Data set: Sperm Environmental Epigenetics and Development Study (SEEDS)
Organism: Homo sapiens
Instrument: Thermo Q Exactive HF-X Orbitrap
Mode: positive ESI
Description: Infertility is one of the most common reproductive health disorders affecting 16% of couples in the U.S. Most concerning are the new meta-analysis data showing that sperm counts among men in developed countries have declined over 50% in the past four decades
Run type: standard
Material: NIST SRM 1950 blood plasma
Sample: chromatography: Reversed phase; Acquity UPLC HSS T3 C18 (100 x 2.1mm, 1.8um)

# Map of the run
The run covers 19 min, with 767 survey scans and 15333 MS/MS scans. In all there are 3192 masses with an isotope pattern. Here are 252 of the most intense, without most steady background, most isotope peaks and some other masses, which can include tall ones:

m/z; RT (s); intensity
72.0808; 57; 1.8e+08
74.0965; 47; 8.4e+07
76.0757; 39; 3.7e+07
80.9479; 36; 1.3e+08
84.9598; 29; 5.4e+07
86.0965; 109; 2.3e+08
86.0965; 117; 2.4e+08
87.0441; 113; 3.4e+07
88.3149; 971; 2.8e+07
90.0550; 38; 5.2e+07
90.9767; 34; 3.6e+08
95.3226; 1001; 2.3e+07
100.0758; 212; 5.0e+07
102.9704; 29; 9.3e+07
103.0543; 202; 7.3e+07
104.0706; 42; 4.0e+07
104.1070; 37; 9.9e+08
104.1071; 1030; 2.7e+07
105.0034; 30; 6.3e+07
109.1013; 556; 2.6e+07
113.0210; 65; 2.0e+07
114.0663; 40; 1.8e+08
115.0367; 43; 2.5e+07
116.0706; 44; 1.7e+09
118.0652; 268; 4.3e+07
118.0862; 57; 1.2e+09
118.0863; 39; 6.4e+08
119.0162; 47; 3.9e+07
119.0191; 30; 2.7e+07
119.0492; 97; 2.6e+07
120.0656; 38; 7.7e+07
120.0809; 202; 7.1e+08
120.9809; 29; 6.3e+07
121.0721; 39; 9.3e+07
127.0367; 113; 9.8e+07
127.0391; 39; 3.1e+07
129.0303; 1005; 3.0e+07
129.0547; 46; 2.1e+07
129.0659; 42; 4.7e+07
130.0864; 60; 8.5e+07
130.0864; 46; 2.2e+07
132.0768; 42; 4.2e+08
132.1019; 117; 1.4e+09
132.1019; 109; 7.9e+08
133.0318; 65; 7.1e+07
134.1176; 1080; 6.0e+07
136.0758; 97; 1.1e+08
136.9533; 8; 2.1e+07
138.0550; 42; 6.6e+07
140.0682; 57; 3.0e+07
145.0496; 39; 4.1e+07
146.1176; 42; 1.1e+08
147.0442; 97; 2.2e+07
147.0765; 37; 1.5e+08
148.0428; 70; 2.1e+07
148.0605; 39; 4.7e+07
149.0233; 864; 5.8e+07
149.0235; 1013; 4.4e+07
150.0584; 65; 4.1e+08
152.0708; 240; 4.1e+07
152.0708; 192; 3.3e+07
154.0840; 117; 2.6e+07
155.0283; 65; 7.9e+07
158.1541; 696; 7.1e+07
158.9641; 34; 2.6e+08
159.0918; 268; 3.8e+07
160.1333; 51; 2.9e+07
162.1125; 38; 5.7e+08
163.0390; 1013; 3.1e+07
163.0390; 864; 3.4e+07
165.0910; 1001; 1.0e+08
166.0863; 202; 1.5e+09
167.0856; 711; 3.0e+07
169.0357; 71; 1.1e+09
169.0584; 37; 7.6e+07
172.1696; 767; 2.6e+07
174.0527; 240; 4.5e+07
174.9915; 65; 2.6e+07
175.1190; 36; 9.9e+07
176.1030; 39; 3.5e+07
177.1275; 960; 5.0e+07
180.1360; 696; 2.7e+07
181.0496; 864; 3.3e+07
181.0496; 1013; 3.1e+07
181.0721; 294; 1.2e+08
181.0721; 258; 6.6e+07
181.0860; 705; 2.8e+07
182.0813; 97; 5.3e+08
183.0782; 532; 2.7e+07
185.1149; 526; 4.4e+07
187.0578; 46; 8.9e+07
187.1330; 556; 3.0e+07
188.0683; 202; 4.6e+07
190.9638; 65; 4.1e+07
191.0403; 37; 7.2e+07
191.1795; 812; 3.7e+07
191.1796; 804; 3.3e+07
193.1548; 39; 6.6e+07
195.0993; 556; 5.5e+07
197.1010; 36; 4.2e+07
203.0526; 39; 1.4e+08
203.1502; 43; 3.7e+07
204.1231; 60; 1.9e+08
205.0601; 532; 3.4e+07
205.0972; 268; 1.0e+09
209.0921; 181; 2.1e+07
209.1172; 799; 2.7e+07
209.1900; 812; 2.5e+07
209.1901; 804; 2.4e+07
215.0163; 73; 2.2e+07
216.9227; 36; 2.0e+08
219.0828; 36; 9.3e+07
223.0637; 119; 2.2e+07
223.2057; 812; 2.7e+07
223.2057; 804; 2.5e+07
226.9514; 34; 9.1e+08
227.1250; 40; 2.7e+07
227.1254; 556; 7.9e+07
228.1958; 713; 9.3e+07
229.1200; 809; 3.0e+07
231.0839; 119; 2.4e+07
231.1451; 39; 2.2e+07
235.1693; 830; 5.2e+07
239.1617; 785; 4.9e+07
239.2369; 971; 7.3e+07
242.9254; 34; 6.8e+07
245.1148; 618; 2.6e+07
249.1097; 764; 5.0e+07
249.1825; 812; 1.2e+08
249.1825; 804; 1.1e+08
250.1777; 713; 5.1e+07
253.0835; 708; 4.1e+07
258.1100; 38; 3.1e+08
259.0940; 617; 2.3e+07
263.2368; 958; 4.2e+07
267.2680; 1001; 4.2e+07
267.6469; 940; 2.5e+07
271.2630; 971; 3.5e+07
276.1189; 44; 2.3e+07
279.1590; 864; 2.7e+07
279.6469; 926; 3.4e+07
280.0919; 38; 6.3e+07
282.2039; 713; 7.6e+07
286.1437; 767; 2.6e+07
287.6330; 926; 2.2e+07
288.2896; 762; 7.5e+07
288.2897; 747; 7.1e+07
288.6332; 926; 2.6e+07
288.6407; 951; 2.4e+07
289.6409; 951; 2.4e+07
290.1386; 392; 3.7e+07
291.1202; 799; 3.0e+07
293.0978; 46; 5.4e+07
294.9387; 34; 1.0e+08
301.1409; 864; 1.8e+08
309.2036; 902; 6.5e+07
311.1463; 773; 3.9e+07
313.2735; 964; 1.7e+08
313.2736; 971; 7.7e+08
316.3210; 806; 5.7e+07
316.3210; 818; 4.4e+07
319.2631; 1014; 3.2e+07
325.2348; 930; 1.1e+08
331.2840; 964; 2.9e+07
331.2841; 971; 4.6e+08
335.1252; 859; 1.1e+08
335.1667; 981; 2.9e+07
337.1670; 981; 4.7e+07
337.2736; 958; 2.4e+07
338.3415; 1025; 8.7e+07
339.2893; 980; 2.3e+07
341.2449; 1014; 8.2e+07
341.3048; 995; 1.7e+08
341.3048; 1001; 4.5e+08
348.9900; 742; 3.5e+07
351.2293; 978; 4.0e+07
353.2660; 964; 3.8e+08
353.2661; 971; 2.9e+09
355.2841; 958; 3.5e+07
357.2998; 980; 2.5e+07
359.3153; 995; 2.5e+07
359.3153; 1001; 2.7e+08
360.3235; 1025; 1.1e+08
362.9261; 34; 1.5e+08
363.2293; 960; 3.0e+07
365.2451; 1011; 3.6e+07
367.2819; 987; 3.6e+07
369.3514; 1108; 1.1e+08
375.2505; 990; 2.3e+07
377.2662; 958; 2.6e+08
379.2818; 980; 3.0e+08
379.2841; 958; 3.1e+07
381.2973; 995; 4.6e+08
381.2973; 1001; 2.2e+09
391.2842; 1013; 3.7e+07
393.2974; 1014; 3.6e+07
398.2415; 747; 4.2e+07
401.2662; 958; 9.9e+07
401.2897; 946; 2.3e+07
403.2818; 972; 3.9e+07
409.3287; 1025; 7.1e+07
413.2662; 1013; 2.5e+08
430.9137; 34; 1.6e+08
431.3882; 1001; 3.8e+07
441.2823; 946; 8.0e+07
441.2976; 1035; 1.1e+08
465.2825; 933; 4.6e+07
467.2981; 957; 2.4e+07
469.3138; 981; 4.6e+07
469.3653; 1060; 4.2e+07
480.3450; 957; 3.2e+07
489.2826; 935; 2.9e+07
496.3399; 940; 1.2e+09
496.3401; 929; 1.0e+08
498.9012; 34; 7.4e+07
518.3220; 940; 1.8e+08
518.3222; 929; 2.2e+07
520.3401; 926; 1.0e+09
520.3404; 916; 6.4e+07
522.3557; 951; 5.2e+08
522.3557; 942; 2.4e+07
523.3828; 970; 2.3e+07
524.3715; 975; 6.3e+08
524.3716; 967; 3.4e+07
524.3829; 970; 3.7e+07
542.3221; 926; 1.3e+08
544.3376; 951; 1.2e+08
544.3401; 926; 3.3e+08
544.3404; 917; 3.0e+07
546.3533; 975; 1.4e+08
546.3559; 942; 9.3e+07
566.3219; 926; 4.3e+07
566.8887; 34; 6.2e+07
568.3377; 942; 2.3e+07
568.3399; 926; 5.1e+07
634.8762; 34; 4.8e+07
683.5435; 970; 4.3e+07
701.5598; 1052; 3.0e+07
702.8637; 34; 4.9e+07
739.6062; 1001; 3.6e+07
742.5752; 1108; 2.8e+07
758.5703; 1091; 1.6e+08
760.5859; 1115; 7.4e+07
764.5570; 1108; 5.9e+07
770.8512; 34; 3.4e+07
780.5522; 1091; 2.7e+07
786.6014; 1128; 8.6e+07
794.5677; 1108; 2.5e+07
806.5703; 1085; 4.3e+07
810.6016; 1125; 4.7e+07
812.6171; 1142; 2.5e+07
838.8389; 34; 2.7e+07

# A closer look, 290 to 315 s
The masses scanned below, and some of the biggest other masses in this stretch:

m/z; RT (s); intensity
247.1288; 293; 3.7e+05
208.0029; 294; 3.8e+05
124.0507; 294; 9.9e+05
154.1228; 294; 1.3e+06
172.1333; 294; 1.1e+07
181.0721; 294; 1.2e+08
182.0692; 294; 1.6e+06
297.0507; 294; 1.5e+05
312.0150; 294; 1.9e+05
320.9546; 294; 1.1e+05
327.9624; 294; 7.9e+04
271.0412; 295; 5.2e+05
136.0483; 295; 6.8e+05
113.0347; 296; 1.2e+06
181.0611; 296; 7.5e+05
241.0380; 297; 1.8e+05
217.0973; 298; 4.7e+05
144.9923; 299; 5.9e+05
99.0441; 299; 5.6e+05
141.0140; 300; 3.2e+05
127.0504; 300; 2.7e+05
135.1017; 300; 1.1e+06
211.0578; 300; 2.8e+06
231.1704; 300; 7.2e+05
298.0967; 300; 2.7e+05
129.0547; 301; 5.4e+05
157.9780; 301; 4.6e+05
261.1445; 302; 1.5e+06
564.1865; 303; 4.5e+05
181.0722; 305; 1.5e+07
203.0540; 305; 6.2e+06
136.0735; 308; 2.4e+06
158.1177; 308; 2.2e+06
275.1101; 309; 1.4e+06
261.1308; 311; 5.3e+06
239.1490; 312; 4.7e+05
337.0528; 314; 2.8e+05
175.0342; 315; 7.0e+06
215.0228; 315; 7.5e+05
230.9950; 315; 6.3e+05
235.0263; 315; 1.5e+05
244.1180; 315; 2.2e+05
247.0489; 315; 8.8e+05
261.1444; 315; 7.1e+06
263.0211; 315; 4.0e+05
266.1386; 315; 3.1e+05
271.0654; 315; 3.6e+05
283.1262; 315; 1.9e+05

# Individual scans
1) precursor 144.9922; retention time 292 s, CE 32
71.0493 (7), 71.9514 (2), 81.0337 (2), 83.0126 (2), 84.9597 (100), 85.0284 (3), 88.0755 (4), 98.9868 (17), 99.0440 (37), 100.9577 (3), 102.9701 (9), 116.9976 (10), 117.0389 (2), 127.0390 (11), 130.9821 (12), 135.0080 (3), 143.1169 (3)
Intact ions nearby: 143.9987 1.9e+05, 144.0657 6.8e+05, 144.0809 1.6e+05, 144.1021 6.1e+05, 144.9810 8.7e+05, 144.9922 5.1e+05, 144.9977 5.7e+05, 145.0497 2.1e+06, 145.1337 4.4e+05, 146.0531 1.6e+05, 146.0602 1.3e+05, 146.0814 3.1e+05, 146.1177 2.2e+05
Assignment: Reads as inorganic or metal-containing ion. A better scan would help confirm this. Estimated probability 0.78. The spectrum may be mixed.

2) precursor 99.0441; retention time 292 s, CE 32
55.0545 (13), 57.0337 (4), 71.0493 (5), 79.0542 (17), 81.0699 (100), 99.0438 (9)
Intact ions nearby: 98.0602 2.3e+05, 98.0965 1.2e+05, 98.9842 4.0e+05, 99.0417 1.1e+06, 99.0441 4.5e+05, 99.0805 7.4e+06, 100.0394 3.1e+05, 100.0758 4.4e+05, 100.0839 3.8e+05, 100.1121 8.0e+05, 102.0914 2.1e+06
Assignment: Likely formula C5H6O2 ([M+H]+, ion C5H7O2+). The spectrum may be mixed.

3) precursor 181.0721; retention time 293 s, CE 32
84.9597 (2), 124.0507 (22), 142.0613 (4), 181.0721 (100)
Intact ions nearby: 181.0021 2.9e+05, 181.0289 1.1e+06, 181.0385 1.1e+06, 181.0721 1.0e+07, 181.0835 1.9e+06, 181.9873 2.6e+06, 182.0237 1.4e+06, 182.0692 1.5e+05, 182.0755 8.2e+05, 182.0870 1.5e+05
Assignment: [M+H]+ of C7H8N4O2, probably Theophylline, Cn1c(=O)c2[nH]cnc2n(C)c1=O. Estimated probability 0.78.
Peak assignments:
- 181.0721 precursor
- 142.0613 C5H8N3O2+ (loss of C2HN)
- 124.0507 C5H6N3O+ (loss of C2H3NO)
Possible structures for C7H8N4O2 [M+H]+ (probability):
- Theophylline, Cn1c(=O)c2[nH]cnc2n(C)c1=O: 0.78
- Paraxanthine, Cn1c(O)nc2ncn(C)c2c1=O: 0.04
- other: 0.18

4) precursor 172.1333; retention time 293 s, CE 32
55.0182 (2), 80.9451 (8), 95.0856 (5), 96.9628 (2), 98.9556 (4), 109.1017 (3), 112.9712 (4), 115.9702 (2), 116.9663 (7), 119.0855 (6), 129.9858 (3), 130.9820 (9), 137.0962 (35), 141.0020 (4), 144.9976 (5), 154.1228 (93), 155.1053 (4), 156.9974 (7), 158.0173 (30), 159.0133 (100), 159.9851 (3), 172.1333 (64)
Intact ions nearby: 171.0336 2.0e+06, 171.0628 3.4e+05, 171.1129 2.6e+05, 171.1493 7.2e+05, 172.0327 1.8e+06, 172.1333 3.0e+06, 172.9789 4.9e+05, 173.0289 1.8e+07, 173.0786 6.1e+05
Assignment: Composition C9H18NO2+; not identified further.

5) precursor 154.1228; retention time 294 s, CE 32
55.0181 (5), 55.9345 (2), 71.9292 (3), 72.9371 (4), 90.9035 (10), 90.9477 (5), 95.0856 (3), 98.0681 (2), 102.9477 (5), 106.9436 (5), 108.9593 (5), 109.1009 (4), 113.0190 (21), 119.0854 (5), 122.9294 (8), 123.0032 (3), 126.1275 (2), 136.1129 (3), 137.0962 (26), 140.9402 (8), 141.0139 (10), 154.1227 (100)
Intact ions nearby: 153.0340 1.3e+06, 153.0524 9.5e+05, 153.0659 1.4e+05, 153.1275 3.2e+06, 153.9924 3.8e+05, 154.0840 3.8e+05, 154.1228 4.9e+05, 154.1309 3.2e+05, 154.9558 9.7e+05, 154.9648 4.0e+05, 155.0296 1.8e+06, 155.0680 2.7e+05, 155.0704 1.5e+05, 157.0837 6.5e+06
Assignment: Composition C9H16NO+; not identified further. The spectrum may be mixed.

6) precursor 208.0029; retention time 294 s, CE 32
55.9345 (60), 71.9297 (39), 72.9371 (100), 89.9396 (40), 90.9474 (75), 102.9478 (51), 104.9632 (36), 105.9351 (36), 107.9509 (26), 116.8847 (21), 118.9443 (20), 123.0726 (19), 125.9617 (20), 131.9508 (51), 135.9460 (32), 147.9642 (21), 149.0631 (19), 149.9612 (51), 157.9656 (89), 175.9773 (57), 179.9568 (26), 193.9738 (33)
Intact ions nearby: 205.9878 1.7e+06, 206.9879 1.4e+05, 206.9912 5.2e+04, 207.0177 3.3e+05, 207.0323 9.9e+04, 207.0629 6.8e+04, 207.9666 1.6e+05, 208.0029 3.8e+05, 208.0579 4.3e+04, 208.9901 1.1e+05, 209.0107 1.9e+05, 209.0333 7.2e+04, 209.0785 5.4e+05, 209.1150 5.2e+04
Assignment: Reads as inorganic or metal-containing ion. Estimated probability 0.80.

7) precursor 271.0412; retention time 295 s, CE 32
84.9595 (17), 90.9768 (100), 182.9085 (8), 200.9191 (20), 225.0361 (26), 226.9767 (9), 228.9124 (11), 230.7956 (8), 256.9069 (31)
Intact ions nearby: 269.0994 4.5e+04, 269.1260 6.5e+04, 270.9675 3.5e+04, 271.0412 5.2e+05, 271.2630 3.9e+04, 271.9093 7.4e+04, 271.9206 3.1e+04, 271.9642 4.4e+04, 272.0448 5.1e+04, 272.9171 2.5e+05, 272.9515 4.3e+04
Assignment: Reads as inorganic or metal-containing ion. Estimated probability 0.80.

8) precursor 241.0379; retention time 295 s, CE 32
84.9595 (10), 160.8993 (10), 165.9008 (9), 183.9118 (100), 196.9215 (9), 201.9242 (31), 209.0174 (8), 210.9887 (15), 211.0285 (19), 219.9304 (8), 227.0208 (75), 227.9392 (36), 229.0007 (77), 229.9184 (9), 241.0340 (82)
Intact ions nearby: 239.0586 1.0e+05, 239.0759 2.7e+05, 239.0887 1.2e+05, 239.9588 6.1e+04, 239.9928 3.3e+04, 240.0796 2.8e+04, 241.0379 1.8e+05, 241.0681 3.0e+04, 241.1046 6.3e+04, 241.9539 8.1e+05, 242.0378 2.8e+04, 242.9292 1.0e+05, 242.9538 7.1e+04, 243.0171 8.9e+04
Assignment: Reads as metal adduct ion. Estimated probability 0.59.

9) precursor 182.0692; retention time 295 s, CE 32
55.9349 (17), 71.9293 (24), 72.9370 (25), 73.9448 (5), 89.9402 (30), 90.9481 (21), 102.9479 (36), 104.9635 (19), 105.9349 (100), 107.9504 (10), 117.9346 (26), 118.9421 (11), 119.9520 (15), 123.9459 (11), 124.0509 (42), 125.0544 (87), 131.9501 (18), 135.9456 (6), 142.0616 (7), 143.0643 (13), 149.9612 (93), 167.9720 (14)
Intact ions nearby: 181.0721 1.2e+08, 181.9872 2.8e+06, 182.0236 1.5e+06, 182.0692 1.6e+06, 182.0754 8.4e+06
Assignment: Low-mass fragments fit 124.0509 C5H6N3O+. The spectrum may be mixed.

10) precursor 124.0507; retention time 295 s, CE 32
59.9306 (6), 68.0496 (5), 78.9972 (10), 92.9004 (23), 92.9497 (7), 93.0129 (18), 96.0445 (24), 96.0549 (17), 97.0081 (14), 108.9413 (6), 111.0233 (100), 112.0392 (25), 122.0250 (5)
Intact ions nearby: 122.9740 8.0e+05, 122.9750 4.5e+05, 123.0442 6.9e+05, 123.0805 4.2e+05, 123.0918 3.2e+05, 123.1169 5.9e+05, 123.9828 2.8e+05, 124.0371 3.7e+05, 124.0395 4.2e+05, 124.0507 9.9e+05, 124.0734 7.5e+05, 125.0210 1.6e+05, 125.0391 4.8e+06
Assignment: Composition C5H6N3O+; not identified further. May be an in-source fragment. The spectrum may be mixed.

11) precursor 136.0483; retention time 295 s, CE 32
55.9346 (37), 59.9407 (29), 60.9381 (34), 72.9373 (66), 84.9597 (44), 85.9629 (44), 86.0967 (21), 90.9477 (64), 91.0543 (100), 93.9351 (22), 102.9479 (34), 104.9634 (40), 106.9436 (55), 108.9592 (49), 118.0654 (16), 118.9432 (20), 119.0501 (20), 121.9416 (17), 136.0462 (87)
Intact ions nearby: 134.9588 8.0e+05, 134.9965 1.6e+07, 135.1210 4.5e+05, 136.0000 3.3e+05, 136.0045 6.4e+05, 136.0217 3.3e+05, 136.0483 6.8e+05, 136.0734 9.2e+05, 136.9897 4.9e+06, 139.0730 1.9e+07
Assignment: Composition C4H7N3NaO+; not identified further. This ion alone may not settle the call. The spectrum may be mixed.

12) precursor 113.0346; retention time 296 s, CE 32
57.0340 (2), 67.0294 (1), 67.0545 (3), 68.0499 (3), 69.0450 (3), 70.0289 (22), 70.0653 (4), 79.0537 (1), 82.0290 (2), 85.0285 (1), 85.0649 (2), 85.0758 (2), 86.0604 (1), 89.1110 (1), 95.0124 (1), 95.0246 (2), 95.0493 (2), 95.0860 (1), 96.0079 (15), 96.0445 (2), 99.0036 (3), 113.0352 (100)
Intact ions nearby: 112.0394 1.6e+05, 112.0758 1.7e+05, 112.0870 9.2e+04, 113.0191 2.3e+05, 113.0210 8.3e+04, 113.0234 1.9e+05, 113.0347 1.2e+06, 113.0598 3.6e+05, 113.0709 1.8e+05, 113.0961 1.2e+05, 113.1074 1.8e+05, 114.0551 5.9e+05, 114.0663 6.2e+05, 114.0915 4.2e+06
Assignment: [M+H]+ of C4H4N2O2; best candidate, uncertain: Uracil, O=c1cc[nH]c(=O)[nH]1. Estimated probability 0.66. The spectrum may be mixed.
Peak assignments:
- 113.0352 precursor
- 96.0079 C4H2NO2+ (loss of NH3)
- 95.0246 C4H3N2O+ (loss of H2O)
- 70.0289 C3H4NO+ (loss of HNCO)
- 69.0450 C3H5N2+ (loss of CO2)
- 67.0294 C3H3N2+ (loss of CH2O2)
- 57.0340 C3H5O+ (loss of CN2O)
Possible structures for C4H4N2O2 [M+H]+ (probability):
- Uracil, O=c1cc[nH]c(=O)[nH]1: 0.66
- other: 0.34

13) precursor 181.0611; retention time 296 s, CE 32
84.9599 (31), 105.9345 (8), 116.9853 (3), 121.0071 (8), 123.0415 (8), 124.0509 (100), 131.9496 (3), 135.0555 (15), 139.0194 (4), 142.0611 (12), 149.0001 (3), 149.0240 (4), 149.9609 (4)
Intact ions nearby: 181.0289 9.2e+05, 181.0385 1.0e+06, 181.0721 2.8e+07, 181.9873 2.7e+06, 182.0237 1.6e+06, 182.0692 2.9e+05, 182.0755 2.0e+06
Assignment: Low-mass fragments fit 124.0509 C5H6N3O+. The spectrum may be mixed.

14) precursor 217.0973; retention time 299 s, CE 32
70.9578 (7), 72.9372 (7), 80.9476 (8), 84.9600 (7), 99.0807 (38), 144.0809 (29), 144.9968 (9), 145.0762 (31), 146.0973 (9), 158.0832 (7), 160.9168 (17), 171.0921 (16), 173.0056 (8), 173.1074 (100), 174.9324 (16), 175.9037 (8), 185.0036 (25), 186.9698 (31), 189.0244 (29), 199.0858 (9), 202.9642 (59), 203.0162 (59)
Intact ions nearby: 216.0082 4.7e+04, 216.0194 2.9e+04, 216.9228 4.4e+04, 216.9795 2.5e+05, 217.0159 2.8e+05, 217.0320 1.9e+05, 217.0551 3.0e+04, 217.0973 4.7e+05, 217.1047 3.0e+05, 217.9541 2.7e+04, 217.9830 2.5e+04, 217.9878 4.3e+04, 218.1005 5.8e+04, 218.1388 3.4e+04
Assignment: Neutral losses: CO2 to 173.1074. Low-mass fragments fit 173.1074 C11H13N2+, 171.0921 C11H11N2+, 145.0762 C9H9N2+, 144.0809 C10H10N+, 99.0807 C6H11O+. The spectrum may be mixed.

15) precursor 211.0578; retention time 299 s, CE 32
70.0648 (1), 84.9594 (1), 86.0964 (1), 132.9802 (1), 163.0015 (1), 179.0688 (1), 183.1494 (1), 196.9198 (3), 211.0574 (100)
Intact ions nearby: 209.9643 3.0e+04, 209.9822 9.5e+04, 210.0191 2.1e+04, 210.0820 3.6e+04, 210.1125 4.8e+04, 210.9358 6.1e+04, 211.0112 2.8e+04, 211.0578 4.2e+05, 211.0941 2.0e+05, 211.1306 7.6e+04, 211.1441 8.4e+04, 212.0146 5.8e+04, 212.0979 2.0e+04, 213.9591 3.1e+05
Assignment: Unknown. The spectrum may be mixed.

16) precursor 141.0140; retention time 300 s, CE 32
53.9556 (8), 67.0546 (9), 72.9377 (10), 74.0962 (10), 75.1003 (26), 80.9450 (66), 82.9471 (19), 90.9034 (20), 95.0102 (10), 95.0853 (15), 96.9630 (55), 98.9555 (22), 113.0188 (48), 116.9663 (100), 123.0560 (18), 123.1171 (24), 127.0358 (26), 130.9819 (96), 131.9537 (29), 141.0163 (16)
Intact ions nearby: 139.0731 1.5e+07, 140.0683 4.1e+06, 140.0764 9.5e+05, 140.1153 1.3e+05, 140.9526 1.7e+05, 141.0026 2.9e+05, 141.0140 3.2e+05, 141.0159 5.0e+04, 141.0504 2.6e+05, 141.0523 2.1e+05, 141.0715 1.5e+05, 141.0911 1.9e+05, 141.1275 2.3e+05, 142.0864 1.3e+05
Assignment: Reads as inorganic or metal-containing ion. Estimated probability 0.80. The spectrum may be mixed.

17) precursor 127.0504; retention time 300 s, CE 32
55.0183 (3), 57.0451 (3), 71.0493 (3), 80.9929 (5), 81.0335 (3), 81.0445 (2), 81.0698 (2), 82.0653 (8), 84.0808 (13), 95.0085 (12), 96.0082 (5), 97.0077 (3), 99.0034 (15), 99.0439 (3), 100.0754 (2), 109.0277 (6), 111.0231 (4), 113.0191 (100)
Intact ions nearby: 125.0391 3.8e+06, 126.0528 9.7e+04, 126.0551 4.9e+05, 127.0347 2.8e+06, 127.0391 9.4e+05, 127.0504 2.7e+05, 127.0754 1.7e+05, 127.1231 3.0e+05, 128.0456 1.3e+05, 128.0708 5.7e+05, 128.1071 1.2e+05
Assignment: Ion formula probably C5H7N2O2+. The call may need more than this one scan. Much of the strong signal is not assigned to this ion. The spectrum may be mixed.

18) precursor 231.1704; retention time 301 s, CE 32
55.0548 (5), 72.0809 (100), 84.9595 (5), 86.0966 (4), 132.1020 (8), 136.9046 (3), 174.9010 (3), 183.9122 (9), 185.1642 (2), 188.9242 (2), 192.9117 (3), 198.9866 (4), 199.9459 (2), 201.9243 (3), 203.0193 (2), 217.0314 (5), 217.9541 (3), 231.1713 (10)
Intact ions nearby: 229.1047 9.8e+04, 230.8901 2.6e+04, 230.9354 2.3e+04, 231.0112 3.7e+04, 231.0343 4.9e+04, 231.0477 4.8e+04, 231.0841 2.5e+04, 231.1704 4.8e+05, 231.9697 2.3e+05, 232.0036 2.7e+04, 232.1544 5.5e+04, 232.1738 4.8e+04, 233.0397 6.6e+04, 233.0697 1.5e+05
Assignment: Likely formula C11H22N2O3 ([M+H]+, ion C11H23N2O3+). Estimated probability 0.92. Class: Carboxylic acids and derivatives. A better scan would help confirm this.
Peak assignments:
- 231.1713 precursor
- 132.1020 C6H14NO2+ (loss of C5H9NO)
- 72.0809 C4H10N+ (loss of C7H13NO3)
- 55.0548 C4H7+ (loss of C7H16N2O3)

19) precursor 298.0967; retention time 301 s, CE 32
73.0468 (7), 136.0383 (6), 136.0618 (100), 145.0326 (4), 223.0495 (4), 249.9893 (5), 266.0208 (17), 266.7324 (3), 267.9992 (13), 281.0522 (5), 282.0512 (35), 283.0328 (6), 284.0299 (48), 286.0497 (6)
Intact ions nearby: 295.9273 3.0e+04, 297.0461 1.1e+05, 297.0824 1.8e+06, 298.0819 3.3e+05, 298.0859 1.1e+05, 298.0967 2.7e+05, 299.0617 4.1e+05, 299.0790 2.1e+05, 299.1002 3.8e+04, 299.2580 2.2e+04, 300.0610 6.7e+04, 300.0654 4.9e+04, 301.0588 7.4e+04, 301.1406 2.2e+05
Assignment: [M+H]+ of C11H15N5O3S, probably 5'-methylthioadenosine, CSCC1OC(n2cnc3c(N)ncnc32)C(O)C1O. The spectrum may be mixed.

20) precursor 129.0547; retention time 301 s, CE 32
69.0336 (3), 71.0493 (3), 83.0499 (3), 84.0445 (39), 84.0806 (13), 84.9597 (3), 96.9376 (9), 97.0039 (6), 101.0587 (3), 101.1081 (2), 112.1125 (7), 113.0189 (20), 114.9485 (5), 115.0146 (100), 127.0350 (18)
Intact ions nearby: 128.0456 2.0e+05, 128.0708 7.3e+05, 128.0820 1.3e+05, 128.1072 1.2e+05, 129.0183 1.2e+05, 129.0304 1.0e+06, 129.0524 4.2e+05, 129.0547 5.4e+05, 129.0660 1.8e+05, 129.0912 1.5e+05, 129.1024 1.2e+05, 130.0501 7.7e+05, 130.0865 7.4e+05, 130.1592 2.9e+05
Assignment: Low-mass fragments fit 84.0445 C4H6NO+. The spectrum may be mixed.

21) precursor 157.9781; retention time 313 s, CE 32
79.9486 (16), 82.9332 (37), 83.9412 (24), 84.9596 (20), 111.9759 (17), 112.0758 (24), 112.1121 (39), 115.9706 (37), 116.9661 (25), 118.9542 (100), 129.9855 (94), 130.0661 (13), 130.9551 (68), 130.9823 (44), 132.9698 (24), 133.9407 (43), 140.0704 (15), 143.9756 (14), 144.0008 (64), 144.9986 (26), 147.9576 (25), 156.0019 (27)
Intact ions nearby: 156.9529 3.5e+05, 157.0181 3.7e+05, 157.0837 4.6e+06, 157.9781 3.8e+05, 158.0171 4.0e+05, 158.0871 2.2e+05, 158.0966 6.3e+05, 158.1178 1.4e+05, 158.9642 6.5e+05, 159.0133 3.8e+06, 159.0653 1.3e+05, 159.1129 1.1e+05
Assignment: Reads as inorganic or metal-containing ion. Estimated probability 0.80. The spectrum may be mixed.

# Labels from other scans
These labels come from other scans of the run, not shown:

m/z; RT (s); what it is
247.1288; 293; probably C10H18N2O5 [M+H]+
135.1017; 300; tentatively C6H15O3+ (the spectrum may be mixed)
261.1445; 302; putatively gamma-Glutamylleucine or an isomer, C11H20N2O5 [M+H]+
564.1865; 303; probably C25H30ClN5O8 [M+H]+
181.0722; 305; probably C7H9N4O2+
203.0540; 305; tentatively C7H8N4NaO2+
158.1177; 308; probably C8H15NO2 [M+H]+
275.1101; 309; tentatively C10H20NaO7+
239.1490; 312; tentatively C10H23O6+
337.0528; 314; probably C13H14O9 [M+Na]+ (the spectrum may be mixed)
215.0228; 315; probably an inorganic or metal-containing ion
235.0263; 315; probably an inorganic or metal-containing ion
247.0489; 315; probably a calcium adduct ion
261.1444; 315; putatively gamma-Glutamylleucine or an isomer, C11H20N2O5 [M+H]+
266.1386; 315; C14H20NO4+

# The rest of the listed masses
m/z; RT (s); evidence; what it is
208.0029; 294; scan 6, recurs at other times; probably an inorganic or metal-containing ion (perhaps background, or a peak's tail)
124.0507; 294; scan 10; probably C5H6N3O+ (the spectrum may be mixed)
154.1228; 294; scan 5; probably C9H16NO+ (the spectrum may be mixed)
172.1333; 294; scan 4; probably C9H18NO2+
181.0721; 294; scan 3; likely Theophylline, C7H8N4O2 [M+H]+
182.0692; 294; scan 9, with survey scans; probably an isotope peak of 181.0721
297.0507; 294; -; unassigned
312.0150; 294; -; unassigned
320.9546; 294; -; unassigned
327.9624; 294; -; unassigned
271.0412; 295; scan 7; probably an inorganic or metal-containing ion
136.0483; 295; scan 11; probably C4H7N3NaO+ (the spectrum may be mixed)
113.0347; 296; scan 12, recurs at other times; tentatively Uracil, C4H4N2O2 [M+H]+ (the spectrum may be mixed) (perhaps background, or a peak's tail)
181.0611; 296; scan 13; unassigned
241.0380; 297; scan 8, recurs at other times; probably a metal adduct ion (perhaps background, or a peak's tail)
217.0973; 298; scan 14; unassigned
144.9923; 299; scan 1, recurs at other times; probably an inorganic or metal-containing ion (perhaps background, or a peak's tail)
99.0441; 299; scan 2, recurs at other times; probably C5H6O2 [M+H]+ (the spectrum may be mixed) (perhaps background, or a peak's tail)
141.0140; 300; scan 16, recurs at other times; probably an inorganic or metal-containing ion (perhaps background, or a peak's tail)
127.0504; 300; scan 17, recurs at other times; tentatively C5H7N2O2+ (the spectrum may be mixed) (perhaps background, or a peak's tail)
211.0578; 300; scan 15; unassigned
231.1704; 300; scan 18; probably C11H22N2O3 [M+H]+
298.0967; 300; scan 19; likely 5'-methylthioadenosine, C11H15N5O3S [M+H]+ (the spectrum may be mixed)
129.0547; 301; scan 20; unassigned
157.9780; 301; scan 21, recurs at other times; probably an inorganic or metal-containing ion (perhaps background, or a peak's tail)
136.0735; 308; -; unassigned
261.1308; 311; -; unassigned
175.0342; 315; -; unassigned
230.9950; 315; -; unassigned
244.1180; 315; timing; probably [M+H-NH3]+ of the molecule that gives 261.1444 (putatively gamma-Glutamylleucine or an isomer)
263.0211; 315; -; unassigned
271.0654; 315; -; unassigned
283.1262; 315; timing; probably [M+Na]+ of the molecule that gives 261.1444 (putatively gamma-Glutamylleucine or an isomer)

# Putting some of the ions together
- At 315 s, 3 masses probably come from one molecule, putatively gamma-Glutamylleucine or an isomer (C11H20N2O5): 261.1444 [M+H]+, 283.1262 [M+Na]+ and 244.1180 [M+H-NH3]+.